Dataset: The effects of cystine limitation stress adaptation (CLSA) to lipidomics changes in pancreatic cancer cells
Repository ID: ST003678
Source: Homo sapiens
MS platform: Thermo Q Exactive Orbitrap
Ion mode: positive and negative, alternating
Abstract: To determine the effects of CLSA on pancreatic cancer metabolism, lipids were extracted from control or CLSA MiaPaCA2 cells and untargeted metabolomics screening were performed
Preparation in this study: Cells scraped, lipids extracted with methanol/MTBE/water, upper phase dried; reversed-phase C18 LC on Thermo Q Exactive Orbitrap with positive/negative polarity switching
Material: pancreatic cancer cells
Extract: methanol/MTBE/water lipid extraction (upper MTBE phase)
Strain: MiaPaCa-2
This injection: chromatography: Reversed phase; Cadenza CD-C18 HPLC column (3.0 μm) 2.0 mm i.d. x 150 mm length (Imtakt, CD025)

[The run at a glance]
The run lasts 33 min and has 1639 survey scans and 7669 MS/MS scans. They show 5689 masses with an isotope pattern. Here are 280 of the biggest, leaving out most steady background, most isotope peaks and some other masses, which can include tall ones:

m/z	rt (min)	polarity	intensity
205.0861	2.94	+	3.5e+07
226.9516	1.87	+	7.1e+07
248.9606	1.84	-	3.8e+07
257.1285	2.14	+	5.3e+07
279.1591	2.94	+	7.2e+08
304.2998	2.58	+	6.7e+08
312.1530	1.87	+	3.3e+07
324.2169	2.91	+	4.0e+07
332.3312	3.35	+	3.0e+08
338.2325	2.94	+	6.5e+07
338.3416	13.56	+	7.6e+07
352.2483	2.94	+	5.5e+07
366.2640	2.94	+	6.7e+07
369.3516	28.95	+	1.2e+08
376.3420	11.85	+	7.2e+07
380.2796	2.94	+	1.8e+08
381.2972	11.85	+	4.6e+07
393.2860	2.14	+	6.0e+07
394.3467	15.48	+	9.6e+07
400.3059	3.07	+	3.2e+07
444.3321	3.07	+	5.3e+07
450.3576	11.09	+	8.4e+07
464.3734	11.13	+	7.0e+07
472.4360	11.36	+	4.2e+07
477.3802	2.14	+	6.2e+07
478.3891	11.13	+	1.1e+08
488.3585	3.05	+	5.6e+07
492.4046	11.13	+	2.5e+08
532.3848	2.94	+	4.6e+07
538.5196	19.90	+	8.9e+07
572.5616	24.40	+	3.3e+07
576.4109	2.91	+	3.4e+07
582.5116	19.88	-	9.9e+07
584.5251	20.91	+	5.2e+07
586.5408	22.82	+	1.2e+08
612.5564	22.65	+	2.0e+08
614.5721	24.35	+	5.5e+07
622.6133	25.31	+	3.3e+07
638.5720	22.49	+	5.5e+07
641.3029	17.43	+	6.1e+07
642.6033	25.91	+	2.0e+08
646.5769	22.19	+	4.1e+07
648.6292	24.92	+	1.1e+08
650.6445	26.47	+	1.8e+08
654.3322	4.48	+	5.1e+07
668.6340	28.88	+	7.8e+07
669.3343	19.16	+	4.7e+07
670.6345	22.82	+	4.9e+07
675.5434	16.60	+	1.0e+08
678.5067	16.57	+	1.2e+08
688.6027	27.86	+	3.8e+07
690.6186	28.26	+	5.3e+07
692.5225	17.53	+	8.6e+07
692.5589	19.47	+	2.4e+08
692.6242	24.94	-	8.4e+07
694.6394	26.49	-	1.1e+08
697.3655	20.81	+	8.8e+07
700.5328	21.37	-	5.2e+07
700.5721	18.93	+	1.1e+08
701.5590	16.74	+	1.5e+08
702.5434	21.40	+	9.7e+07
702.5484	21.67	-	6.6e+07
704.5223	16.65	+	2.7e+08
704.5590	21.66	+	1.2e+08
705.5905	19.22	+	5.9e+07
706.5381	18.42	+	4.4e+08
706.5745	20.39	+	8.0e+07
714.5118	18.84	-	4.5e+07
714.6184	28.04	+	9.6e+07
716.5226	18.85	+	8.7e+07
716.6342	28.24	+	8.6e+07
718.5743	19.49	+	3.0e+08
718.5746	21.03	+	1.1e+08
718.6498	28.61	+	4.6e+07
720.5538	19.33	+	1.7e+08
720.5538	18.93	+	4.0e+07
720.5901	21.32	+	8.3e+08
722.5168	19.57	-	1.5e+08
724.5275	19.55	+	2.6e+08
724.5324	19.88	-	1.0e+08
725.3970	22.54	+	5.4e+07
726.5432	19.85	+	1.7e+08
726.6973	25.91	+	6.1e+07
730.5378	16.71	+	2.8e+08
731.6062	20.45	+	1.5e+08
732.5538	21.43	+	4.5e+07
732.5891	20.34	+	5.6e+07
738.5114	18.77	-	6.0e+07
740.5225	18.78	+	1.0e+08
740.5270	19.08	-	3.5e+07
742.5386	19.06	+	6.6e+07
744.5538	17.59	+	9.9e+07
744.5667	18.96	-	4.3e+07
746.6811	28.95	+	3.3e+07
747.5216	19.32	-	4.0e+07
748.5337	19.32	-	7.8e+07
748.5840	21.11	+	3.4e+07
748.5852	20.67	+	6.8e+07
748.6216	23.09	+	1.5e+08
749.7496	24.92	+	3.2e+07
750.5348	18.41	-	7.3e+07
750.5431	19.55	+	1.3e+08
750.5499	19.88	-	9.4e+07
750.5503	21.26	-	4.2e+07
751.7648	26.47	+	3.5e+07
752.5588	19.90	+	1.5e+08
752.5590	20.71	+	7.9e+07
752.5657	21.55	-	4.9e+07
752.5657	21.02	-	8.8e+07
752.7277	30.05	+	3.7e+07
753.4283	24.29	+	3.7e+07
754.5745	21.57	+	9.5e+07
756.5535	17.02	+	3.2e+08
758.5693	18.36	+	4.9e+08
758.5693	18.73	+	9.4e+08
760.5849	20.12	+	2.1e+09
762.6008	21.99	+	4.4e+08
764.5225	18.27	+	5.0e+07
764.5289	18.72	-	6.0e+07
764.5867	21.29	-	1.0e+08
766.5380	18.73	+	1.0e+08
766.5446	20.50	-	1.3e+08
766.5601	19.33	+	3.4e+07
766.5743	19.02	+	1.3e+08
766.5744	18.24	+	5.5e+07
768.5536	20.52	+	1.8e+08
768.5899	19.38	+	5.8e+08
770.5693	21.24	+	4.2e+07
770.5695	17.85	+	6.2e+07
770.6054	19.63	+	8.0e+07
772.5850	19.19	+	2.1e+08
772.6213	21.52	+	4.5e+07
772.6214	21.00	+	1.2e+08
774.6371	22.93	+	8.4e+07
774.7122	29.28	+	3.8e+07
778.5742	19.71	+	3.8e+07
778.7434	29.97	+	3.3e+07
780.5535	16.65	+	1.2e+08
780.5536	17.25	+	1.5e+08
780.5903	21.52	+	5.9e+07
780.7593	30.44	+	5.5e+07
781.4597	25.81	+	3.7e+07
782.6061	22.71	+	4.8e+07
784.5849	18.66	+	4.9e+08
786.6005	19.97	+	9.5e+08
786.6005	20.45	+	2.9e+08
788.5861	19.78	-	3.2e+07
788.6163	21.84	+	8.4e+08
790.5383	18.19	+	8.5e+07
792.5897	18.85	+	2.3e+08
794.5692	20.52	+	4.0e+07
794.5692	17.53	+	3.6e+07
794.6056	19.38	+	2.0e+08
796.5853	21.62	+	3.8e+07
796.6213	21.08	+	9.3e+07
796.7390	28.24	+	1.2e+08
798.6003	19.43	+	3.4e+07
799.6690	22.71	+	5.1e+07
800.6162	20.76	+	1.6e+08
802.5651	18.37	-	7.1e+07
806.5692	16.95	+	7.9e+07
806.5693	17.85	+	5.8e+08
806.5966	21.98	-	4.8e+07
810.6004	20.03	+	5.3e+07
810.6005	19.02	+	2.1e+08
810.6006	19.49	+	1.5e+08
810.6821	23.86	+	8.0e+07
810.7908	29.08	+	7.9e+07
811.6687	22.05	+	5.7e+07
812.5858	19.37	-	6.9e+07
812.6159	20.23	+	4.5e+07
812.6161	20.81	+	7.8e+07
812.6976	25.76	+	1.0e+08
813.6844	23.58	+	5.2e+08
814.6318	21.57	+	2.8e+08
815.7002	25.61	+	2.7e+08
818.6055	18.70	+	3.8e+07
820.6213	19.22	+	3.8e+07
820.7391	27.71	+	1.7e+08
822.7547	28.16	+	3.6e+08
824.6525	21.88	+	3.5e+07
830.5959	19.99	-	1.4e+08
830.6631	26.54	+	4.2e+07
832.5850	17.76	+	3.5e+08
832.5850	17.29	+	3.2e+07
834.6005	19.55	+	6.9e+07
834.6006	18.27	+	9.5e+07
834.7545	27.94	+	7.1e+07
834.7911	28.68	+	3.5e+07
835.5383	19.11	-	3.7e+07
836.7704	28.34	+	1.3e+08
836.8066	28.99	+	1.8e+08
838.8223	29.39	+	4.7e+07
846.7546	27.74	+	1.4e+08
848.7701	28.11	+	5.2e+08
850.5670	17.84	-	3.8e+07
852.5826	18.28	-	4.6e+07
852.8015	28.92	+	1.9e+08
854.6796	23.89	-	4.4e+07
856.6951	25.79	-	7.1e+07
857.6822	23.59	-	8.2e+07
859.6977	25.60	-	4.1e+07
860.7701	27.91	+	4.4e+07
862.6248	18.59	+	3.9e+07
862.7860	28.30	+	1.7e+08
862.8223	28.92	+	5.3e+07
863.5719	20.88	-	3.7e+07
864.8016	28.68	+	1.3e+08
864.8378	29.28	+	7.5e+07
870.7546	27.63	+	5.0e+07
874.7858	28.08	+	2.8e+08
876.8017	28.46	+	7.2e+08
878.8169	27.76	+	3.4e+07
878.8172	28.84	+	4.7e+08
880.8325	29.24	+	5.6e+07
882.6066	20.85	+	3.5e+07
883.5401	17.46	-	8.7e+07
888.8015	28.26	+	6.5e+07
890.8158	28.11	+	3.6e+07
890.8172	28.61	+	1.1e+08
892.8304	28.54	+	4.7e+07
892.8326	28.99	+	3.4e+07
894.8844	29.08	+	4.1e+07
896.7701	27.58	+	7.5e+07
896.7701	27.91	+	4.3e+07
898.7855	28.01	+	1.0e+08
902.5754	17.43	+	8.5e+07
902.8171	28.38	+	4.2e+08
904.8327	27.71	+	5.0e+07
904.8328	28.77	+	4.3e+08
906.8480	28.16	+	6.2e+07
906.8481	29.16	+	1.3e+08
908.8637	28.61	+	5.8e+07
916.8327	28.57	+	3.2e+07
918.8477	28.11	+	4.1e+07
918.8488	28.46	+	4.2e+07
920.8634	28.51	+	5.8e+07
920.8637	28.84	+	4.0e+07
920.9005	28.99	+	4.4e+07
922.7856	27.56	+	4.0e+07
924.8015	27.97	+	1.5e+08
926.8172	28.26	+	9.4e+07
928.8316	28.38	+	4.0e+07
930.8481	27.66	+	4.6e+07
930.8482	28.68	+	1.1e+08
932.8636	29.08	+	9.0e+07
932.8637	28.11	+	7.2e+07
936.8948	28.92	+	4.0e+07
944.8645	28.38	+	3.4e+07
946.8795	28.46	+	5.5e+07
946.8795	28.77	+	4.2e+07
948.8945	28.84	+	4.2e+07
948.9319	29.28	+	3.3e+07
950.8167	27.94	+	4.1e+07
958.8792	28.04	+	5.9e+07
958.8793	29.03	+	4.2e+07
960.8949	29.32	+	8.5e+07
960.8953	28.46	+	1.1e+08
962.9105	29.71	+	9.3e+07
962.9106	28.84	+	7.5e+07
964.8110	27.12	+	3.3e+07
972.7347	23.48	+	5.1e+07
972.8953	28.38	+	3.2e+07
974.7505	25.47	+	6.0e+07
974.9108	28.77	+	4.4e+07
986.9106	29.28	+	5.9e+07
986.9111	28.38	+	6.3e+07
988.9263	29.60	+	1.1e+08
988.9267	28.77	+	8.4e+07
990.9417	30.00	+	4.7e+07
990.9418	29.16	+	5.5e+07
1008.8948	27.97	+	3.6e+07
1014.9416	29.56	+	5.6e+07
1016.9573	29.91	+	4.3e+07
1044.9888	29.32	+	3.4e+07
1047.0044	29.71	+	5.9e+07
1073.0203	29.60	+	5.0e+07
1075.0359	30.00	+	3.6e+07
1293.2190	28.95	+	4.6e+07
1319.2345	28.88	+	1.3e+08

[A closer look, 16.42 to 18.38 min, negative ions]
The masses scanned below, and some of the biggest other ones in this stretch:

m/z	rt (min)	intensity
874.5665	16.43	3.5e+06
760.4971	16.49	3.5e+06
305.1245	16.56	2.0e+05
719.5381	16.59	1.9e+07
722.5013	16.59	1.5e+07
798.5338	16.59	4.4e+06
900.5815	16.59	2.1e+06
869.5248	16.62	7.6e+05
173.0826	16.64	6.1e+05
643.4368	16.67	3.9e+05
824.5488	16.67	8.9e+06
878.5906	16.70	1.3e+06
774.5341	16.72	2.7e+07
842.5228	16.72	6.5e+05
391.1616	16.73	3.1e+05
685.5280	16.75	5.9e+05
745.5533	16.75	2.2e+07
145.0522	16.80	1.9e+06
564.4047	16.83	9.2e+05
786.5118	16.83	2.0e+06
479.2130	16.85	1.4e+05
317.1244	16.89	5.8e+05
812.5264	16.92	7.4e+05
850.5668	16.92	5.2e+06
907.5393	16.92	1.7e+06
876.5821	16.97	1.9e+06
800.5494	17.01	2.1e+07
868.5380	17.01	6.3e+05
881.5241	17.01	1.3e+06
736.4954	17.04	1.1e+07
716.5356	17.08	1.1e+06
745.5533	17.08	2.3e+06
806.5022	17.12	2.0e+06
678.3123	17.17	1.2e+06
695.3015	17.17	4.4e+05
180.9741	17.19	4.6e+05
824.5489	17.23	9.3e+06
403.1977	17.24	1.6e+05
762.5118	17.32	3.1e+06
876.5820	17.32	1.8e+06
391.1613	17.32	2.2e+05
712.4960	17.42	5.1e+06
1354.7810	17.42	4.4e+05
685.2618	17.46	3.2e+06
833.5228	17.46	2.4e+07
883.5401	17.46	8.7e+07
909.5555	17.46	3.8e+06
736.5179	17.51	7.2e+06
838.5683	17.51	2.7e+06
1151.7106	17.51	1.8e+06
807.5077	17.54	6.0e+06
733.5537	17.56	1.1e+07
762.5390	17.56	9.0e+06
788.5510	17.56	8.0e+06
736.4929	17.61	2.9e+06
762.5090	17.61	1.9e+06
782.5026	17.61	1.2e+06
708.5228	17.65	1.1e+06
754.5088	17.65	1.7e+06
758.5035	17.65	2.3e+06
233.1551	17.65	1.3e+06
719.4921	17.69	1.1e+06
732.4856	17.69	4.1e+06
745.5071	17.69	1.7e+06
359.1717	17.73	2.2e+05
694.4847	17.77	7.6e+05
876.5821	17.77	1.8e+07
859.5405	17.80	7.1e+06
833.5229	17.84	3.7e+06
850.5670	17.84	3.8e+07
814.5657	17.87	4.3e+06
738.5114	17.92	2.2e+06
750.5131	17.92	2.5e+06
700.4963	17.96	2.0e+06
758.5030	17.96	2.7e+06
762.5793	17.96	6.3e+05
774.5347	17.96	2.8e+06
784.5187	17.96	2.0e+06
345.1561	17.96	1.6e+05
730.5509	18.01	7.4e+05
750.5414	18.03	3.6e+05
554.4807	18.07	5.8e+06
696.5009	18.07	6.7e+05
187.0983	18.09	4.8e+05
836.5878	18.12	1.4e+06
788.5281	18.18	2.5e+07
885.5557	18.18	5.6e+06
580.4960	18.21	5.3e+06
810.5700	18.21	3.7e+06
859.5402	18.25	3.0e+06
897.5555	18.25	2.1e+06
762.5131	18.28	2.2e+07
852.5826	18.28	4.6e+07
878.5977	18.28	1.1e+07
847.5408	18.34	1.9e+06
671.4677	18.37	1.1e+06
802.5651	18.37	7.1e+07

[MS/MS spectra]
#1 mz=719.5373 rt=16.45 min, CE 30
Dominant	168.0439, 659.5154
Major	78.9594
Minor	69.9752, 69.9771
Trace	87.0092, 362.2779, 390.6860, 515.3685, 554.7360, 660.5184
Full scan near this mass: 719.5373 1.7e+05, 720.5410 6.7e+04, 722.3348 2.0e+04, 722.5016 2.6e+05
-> Level 3: SM 32:1;O2 | C37H75N2O6P | [M+HCOO]-. Only the total of carbons and double bonds is known.
Fragment ions: 659.5154: C36H72N2O6P- (C2H4O2 lost); 168.0439: C4H11NO4P-; 78.9594: O3P-

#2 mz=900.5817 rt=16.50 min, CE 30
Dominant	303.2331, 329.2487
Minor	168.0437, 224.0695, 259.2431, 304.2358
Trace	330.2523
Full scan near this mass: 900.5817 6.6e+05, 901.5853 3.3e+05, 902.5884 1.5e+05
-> Likely formula C50H82NO8P ([M+HCOO]-, ion C51H83NO10P-). Confidence 0.95.
Fragment ions: 329.2487: C22H33O2-; 303.2331: C20H31O2-; 259.2431: C19H31-; 224.0695: C7H15NO5P-; 168.0437: C4H11NO4P-

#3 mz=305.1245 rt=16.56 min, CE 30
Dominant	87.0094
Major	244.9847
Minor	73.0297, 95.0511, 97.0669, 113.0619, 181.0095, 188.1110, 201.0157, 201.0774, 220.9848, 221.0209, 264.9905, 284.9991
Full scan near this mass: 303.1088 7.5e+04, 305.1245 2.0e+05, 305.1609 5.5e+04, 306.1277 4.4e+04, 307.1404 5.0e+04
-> Ion formula probably C13H21O8-. This ion alone may not settle the call. Confidence 0.79.
Fragment ions: 201.0774: C9H13O5- (C4H8O3 lost); 113.0619: C6H9O2- (C7H12O6 lost); 97.0669: C6H9O-; 95.0511: C6H7O-; 87.0094: C3H3O3-; 73.0297: C3H5O2-

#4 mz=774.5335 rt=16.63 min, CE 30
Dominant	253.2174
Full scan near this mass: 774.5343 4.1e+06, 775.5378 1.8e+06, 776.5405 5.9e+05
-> Likely the lipid PC 32:2 (C40H76NO8P, [M+HCOO]-). This scan alone may not settle the call. Confidence 0.87.
Fragment ions: 253.2174: C16H29O2-

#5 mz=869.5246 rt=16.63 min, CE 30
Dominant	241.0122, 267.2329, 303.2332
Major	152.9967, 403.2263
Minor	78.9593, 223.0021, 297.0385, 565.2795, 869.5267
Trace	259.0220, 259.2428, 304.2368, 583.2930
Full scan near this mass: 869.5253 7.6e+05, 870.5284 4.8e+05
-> Likely formula C46H79O13P ([M-H]-, ion C46H78O13P-). Confidence 1.00. Class: Glycerophospholipids.
Fragment ions: 869.5267: C46H78O13P- (precursor); 565.2795: C26H46O11P-; 303.2332: C20H31O2-; 297.0385: C9H14O9P-; 267.2329: C17H31O2-; 259.0220: C6H12O9P-; 241.0122: C6H10O8P-; 223.0021: C6H8O7P-; 152.9967: C3H6O5P-; 78.9593: O3P-

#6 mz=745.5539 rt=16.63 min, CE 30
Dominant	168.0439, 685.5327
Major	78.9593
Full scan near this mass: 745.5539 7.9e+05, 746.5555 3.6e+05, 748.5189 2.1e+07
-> Lipid: SM 34:2;O2 (C39H77N2O6P, [M+HCOO]-). Only the total of carbons and double bonds is known.
Fragment ions: 685.5327: C38H74N2O6P- (C2H4O2 lost); 168.0439: C4H11NO4P-; 78.9593: O3P-

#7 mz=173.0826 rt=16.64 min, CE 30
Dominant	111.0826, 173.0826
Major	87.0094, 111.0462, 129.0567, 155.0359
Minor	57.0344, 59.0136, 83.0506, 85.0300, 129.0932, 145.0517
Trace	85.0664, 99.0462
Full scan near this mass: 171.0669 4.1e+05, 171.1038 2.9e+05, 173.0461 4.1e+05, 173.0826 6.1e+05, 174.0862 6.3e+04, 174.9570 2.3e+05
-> Likely formula C8H14O4 ([M-H]-, ion C8H13O4-). Confidence 0.90.
Fragment ions: 173.0826: C8H13O4- (precursor); 145.0517: C6H9O4- (C2H4 lost); 129.0567: C6H9O3- (C2H4O lost); 111.0826: C7H11O- (CH2O3 lost); 111.0462: C6H7O2- (C2H6O2 lost); 99.0462: C5H7O2- (C3H6O2 lost); 87.0094: C3H3O3- (C5H10O lost); 85.0664: C5H9O- (C3H4O3 lost); 85.0300: C4H5O2- (C4H8O2 lost); 83.0506: C5H7O- (C3H6O3 lost); 59.0136: C2H3O2- (C6H10O2 lost); 57.0344: C3H5O- (C5H8O3 lost)

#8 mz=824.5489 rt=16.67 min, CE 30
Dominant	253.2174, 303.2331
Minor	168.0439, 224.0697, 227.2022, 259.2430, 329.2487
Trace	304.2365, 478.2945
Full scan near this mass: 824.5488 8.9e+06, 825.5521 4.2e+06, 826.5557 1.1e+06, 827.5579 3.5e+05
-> Likely formula C44H78NO8P ([M+HCOO]-, ion C45H79NO10P-). Confidence 0.96. Class: Glycerophospholipids.
Fragment ions: 478.2945: C23H45NO7P-; 329.2487: C22H33O2-; 303.2331: C20H31O2-; 259.2430: C19H31-; 253.2174: C16H29O2-; 227.2022: C14H27O2-; 224.0697: C7H15NO5P-; 168.0439: C4H11NO4P-

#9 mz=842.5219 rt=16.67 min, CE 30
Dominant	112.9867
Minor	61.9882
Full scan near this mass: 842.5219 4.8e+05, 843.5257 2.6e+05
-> Elutes with scan 4, and the two masses fit one molecule, C40H76NO8P, as [M+HCOO]- there and [M+HCOO+HCOONa]- here. That would make the ion C42H78NNaO12P-.
Fragment ions: 112.9867: C2H2NaO4-

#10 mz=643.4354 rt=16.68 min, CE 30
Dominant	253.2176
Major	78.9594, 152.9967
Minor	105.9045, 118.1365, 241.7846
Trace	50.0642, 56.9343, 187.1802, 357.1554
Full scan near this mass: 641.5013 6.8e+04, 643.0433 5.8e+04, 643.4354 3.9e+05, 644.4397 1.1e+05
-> The fragments point to phosphatidic acid: PA 16:1_16:1, C35H65O8P, [M-H]-.
Fragment ions: 253.2176: C16H29O2-; 152.9967: C3H6O5P-; 78.9594: O3P-

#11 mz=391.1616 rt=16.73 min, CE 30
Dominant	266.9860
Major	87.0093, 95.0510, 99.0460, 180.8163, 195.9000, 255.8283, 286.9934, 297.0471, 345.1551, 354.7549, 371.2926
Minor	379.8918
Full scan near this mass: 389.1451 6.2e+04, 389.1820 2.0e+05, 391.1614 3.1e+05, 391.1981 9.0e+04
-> Precursor loses CH2O2 to 345.1551. Fragments with one fitting formula: 99.0460 C5H7O2-, 95.0510 C6H7O-, 87.0093 C3H3O3-.

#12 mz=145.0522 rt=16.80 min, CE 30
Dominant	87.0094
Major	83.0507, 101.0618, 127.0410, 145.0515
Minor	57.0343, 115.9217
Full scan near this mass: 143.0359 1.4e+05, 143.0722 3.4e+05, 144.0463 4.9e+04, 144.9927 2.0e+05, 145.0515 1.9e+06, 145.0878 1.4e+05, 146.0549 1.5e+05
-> Ion formula probably C6H9O4-. Confidence 0.90.
Fragment ions: 145.0515: C6H9O4- (precursor); 127.0410: C6H7O3- (H2O lost); 101.0618: C5H9O2- (CO2 lost); 87.0094: C3H3O3- (C3H6O lost); 83.0507: C5H7O- (CH2O3 lost); 57.0343: C3H5O- (C3H4O3 lost)

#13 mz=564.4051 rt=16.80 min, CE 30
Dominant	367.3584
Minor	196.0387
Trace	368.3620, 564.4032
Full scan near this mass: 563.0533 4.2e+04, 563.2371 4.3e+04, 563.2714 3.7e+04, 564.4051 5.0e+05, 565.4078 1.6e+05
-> [M-H]- of LPE 24:0, C29H60NO7P (rule-based lipid annotation).
Fragment ions: 564.4032: C29H59NO7P- (precursor); 367.3584: C24H47O2- (C5H12NO5P lost); 196.0387: C5H11NO5P-

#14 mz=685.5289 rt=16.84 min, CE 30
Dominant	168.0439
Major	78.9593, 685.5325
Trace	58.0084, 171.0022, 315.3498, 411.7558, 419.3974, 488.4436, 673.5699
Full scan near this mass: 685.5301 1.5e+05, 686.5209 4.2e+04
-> Likely formula C38H75N2O6P ([M-H]-, ion C38H74N2O6P-). Confidence 0.72.
Fragment ions: 685.5325: C38H74N2O6P- (precursor); 168.0439: C4H11NO4P-; 78.9593: O3P-

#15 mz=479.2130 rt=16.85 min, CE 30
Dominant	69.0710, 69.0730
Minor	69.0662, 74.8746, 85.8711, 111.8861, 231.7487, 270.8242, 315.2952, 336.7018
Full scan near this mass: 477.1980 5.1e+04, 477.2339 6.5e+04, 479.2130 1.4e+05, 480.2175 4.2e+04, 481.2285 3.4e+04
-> Ion formula probably C21H35O12-. This ion alone may not settle the call. Much of the strong signal is not assigned to this ion.

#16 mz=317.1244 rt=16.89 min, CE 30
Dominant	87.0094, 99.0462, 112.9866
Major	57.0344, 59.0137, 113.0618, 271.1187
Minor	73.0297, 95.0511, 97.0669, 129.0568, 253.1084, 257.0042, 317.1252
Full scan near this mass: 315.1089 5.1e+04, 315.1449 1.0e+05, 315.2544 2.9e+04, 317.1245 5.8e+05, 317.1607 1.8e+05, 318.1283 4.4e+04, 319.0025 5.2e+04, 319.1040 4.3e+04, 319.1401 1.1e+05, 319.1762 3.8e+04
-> The ion is C14H21O8-. Confidence 0.94.
Fragment ions: 317.1252: C14H21O8- (precursor); 271.1187: C13H19O6- (CH2O2 lost); 253.1084: C13H17O5- (CH2O2 + H2O lost); 129.0568: C6H9O3- (C8H12O5 lost); 113.0618: C6H9O2-; 99.0462: C5H7O2-; 97.0669: C6H9O-; 95.0511: C6H7O-; 87.0094: C3H3O3-; 73.0297: C3H5O2-; 59.0137: C2H3O2-; 57.0344: C3H5O-

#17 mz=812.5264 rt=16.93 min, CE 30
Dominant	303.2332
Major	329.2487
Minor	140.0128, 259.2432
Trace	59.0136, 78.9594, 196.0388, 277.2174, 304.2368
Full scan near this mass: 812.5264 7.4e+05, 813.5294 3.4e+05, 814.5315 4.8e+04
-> PE 20:4_22:5, C47H76NO8P, [M-H]-; phosphatidylethanolamine by its class-specific fragments.
Fragment ions: 329.2487: C22H33O2-; 303.2332: C20H31O2-; 277.2174: C18H29O2-; 259.2432: C19H31-; 196.0388: C5H11NO5P-; 140.0128: C2H7NO4P-; 78.9594: O3P-

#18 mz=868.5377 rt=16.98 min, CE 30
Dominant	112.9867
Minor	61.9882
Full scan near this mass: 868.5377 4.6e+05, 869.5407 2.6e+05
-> Ion formula probably C44H80NNaO12P-. This ion alone may not settle the call. Confidence 0.83.
Fragment ions: 112.9867: C2H2NaO4-

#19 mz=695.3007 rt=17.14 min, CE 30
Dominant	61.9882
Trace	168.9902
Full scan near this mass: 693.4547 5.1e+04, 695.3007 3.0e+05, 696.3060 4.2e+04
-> Candidate ion formulas, none certain: C39H44N4O6P- 0.12.

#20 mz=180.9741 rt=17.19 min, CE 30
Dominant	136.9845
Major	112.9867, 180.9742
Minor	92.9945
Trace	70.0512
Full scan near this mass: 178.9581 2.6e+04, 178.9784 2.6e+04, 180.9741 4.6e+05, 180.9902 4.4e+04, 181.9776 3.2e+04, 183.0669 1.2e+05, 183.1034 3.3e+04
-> Reads as inorganic or metal-containing ion. Confidence 0.80.

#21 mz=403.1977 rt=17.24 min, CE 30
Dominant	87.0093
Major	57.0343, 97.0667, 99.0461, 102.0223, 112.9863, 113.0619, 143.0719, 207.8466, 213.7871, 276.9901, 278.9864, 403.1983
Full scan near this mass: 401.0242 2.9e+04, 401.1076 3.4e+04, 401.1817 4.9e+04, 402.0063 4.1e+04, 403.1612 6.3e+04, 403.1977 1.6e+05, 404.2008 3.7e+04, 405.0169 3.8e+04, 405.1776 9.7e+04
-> Fragments with one fitting formula: 143.0719 C7H11O3-, 97.0667 C6H9O-, 87.0093 C3H3O3-, 57.0343 C3H5O-.

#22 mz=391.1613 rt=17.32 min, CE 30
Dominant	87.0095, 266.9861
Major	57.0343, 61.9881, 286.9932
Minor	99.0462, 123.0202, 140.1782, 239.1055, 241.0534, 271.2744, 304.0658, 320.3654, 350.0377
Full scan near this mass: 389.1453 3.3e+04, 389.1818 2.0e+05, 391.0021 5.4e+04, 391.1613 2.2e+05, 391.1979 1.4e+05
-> Ion formula probably C17H27O10-. This ion alone may not settle the call. Much of the strong signal is not assigned to this ion.

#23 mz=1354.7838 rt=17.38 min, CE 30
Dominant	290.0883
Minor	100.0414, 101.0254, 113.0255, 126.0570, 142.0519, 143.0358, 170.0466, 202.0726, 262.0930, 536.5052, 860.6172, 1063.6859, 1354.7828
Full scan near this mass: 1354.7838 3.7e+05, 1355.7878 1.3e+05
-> Tentatively CCCCCCCCCCCCCC=CC(O)C(COC1OC(CO)C(OC2OC(CO)C(OC3OC(COC4(C(=O)O)CC(O)C(NC(C)=O)C(C(O)C(O)CO)O4)C(O)C(O)C3NC(C)=O)C(O)C2O)C(O)C1O)NC(=O)CCCCCCCCCCCCCCC or a related isomer (C65H117N3O26, [M-H]-). Confidence 0.52.
Fragment ions: 1354.7828: C65H116N3O26- (precursor); 1063.6859: C54H99N2O18-; 290.0883: C11H16NO8-; 262.0930: C10H16NO7-; 202.0726: C8H12NO5-; 170.0466: C7H8NO4-; 143.0358: C6H7O4-; 142.0519: C6H8NO3-; 126.0570: C6H8NO2-; 113.0255: C5H5O3-; 101.0254: C4H5O3-; 100.0414: C4H6NO2-

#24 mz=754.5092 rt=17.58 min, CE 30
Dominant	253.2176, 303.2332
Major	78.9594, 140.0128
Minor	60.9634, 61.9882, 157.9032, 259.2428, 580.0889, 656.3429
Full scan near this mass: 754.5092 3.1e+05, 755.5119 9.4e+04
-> Unassigned.

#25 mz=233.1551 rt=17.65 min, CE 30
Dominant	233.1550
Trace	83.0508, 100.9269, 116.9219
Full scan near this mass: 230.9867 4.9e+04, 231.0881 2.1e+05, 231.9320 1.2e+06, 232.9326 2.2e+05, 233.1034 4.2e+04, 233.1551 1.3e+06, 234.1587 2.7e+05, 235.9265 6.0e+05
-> The ion is C15H21O2-.

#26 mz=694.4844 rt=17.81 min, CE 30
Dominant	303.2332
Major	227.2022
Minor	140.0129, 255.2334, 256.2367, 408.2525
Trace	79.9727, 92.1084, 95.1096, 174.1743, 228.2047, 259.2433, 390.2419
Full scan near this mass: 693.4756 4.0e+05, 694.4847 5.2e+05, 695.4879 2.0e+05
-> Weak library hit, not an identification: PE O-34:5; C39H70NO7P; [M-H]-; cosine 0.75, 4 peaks. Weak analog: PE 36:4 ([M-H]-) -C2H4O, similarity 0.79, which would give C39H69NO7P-.

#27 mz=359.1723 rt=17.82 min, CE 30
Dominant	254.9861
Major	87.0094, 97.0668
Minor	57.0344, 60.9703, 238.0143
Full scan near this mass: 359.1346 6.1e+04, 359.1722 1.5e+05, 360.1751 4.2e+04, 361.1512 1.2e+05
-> Fragments with one fitting formula: 97.0668 C6H9O-, 87.0094 C3H3O3-, 57.0344 C3H5O-.

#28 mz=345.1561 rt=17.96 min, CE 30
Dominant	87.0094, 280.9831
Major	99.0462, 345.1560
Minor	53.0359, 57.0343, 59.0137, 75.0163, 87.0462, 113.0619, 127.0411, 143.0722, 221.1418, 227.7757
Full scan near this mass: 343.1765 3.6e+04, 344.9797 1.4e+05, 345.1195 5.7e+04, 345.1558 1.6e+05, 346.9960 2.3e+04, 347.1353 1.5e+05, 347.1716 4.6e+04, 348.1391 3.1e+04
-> Ion formula probably C16H25O8-. The call may need more than this one scan. Confidence 0.66. The spectrum may be mixed.
Fragment ions: 345.1560: C16H25O8- (precursor); 143.0722: C7H11O3-; 127.0411: C6H7O3-; 113.0619: C6H9O2-; 87.0462: C4H7O2-; 87.0094: C3H3O3-; 59.0137: C2H3O2-; 57.0343: C3H5O-

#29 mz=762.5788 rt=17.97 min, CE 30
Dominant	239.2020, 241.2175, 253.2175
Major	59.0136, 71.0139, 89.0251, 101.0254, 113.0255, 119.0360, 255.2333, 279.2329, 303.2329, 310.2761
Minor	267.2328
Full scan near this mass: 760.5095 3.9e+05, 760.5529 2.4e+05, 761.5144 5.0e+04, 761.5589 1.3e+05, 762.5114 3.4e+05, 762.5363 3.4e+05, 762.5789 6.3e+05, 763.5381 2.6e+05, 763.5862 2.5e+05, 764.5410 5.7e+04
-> Fragments with one fitting formula: 89.0251 C3H5O3-, 71.0139 C3H3O2-, 59.0136 C2H3O2-. Commonly read as 89.0251 (lactate), though other structures fit. The spectrum may be mixed.

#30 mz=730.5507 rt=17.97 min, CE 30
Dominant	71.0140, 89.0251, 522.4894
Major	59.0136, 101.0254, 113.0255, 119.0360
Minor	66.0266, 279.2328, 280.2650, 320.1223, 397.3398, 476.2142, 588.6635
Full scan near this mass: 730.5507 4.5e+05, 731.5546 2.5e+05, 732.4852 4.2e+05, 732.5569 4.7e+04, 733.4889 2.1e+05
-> Fragments with one fitting formula: 89.0251 C3H5O3-, 71.0140 C3H3O2-, 59.0136 C2H3O2-. Commonly read as 89.0251 (lactate), though other structures fit.

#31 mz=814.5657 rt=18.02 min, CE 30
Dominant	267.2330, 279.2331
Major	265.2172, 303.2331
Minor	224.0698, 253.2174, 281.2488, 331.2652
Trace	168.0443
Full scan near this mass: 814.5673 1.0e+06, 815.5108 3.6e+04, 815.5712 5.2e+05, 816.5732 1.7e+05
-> Ion formula probably C44H81NO10P-.
Fragment ions: 331.2652: C22H35O2-; 303.2331: C20H31O2-; 281.2488: C18H33O2-; 279.2331: C18H31O2-; 267.2330: C17H31O2-; 265.2172: C17H29O2-; 253.2174: C16H29O2-; 224.0698: C7H15NO5P-; 168.0443: C4H11NO4P-

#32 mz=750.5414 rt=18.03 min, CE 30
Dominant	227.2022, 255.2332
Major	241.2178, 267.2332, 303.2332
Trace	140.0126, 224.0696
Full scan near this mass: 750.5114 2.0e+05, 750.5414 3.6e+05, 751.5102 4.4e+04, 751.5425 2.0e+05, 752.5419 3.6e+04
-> Candidate ion formulas, none certain: C43H77NO7P- 0.49.

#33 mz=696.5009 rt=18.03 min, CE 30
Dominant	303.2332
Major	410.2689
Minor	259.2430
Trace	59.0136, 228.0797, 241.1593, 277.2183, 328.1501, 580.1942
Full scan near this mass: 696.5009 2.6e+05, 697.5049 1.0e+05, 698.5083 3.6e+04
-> Candidate ion formulas, none certain: C46H66NO4- 0.75. The first would be C46H67NO4 as [M-H]-. If C46H66NO4-: assigned ions: 410.2689 C26H36NO3-, 303.2332 C20H31O2-, 259.2430 C19H31-.

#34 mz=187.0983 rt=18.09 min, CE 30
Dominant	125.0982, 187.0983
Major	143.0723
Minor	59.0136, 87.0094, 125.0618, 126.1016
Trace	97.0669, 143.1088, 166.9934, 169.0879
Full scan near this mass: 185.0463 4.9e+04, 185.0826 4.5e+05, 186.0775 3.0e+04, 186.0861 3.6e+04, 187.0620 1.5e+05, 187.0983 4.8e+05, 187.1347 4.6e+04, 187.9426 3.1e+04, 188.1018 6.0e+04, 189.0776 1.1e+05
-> Ion formula probably C9H15O4-. The call may need more than this one scan. Confidence 0.71.
Fragment ions: 187.0983: C9H15O4- (precursor); 143.0723: C7H11O3- (C2H4O lost); 125.0982: C8H13O- (CH2O3 lost); 125.0618: C7H9O2- (C2H6O2 lost); 87.0094: C3H3O3- (C6H12O lost); 59.0136: C2H3O2- (C7H12O2 lost)

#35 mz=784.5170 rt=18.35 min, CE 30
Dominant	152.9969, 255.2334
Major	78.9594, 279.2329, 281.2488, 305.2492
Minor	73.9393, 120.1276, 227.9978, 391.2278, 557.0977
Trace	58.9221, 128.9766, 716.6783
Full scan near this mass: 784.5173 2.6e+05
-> The ion is C42H75NO10P-. Confidence 0.97. Class: Glycerophospholipids.
Fragment ions: 305.2492: C20H33O2-; 281.2488: C18H33O2-; 279.2329: C18H31O2-; 255.2334: C16H31O2-; 152.9969: C3H6O5P-; 78.9594: O3P-

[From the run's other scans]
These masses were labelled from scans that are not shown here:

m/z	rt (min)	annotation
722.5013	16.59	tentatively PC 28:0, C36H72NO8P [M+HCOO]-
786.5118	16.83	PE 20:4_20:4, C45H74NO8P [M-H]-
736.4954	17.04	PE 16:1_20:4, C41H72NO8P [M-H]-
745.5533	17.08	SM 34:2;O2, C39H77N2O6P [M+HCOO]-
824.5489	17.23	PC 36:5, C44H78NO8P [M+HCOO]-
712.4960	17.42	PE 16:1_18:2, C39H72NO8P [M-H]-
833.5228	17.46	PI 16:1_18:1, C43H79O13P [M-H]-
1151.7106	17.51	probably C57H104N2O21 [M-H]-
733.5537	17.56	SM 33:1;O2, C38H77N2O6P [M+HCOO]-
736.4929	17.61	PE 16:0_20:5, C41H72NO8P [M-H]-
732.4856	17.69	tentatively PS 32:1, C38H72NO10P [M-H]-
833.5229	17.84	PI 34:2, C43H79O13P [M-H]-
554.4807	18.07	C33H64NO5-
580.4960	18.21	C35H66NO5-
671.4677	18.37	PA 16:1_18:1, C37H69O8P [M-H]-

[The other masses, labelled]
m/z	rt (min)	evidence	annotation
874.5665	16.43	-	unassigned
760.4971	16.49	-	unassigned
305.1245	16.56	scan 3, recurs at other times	tentatively C13H21O8- (perhaps background, or a peak's tail)
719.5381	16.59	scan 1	SM 32:1;O2, C37H75N2O6P [M+HCOO]-
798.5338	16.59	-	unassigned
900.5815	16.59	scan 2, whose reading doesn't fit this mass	unassigned
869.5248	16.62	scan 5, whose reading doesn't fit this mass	unassigned
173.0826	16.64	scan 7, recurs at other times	probably C8H14O4 [M-H]- (perhaps background, or a peak's tail)
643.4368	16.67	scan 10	PA 16:1_16:1, C35H65O8P [M-H]-
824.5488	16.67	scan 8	probably C44H78NO8P [M+HCOO]-
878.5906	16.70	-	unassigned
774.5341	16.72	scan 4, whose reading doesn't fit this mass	unassigned
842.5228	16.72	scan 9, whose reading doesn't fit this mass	unassigned
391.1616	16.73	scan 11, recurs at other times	unassigned (perhaps background, or a peak's tail)
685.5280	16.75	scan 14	probably C38H75N2O6P [M-H]-
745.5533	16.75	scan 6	SM 34:2;O2, C39H77N2O6P [M+HCOO]-
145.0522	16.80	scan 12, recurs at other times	tentatively C6H9O4- (perhaps background, or a peak's tail)
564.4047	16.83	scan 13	LPE 24:0, C29H60NO7P [M-H]-
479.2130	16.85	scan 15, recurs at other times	tentatively C21H35O12- (the spectrum may be mixed) (perhaps background, or a peak's tail)
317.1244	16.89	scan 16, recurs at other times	C14H21O8- (perhaps background, or a peak's tail)
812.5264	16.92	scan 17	PE 20:4_22:5, C47H76NO8P [M-H]-
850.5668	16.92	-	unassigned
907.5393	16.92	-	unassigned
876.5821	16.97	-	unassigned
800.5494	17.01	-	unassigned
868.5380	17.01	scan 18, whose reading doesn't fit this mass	unassigned
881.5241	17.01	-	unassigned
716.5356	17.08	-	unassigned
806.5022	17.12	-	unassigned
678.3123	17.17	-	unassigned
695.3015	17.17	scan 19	unassigned
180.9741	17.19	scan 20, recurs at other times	probably an inorganic or metal-containing ion (perhaps background, or a peak's tail)
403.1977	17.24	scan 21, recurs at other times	unassigned (perhaps background, or a peak's tail)
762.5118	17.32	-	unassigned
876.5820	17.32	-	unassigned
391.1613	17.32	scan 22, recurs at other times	tentatively C17H27O10- (the spectrum may be mixed) (perhaps background, or a peak's tail)
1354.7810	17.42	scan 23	tentatively CCCCCCCCCCCCCC=CC(O)C(COC1OC(CO)C(OC2OC(CO)C(OC3OC(COC4(C(=O)O)CC(O)C(NC(C)=O)C(C(O)C(O)CO)O4)C(O)C(O)C3NC(C)=O)C(O)C2O)C(O)C1O)NC(=O)CCCCCCCCCCCCCCC or an isomer, C65H117N3O26 [M-H]-
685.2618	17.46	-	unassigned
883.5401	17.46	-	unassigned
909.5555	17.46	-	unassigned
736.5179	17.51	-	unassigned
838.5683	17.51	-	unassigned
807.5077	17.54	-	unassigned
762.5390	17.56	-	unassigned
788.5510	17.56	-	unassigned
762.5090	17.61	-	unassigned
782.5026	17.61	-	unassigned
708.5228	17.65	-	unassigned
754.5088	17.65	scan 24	unassigned
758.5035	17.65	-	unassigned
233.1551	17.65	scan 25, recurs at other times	probably C15H21O2- (perhaps background, or a peak's tail)
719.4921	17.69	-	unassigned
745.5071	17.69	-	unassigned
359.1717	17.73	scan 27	unassigned
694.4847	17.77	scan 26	unassigned
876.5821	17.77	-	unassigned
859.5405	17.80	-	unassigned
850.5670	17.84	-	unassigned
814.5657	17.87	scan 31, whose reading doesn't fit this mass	unassigned
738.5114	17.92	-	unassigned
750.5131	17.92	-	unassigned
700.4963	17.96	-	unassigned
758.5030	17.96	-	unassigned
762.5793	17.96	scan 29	unassigned
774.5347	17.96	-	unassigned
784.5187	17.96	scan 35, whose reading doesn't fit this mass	unassigned
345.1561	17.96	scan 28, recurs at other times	tentatively C16H25O8- (the spectrum may be mixed) (perhaps background, or a peak's tail)
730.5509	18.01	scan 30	unassigned
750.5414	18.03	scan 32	unassigned
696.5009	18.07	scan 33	unassigned
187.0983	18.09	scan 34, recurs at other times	tentatively C9H15O4- (perhaps background, or a peak's tail)
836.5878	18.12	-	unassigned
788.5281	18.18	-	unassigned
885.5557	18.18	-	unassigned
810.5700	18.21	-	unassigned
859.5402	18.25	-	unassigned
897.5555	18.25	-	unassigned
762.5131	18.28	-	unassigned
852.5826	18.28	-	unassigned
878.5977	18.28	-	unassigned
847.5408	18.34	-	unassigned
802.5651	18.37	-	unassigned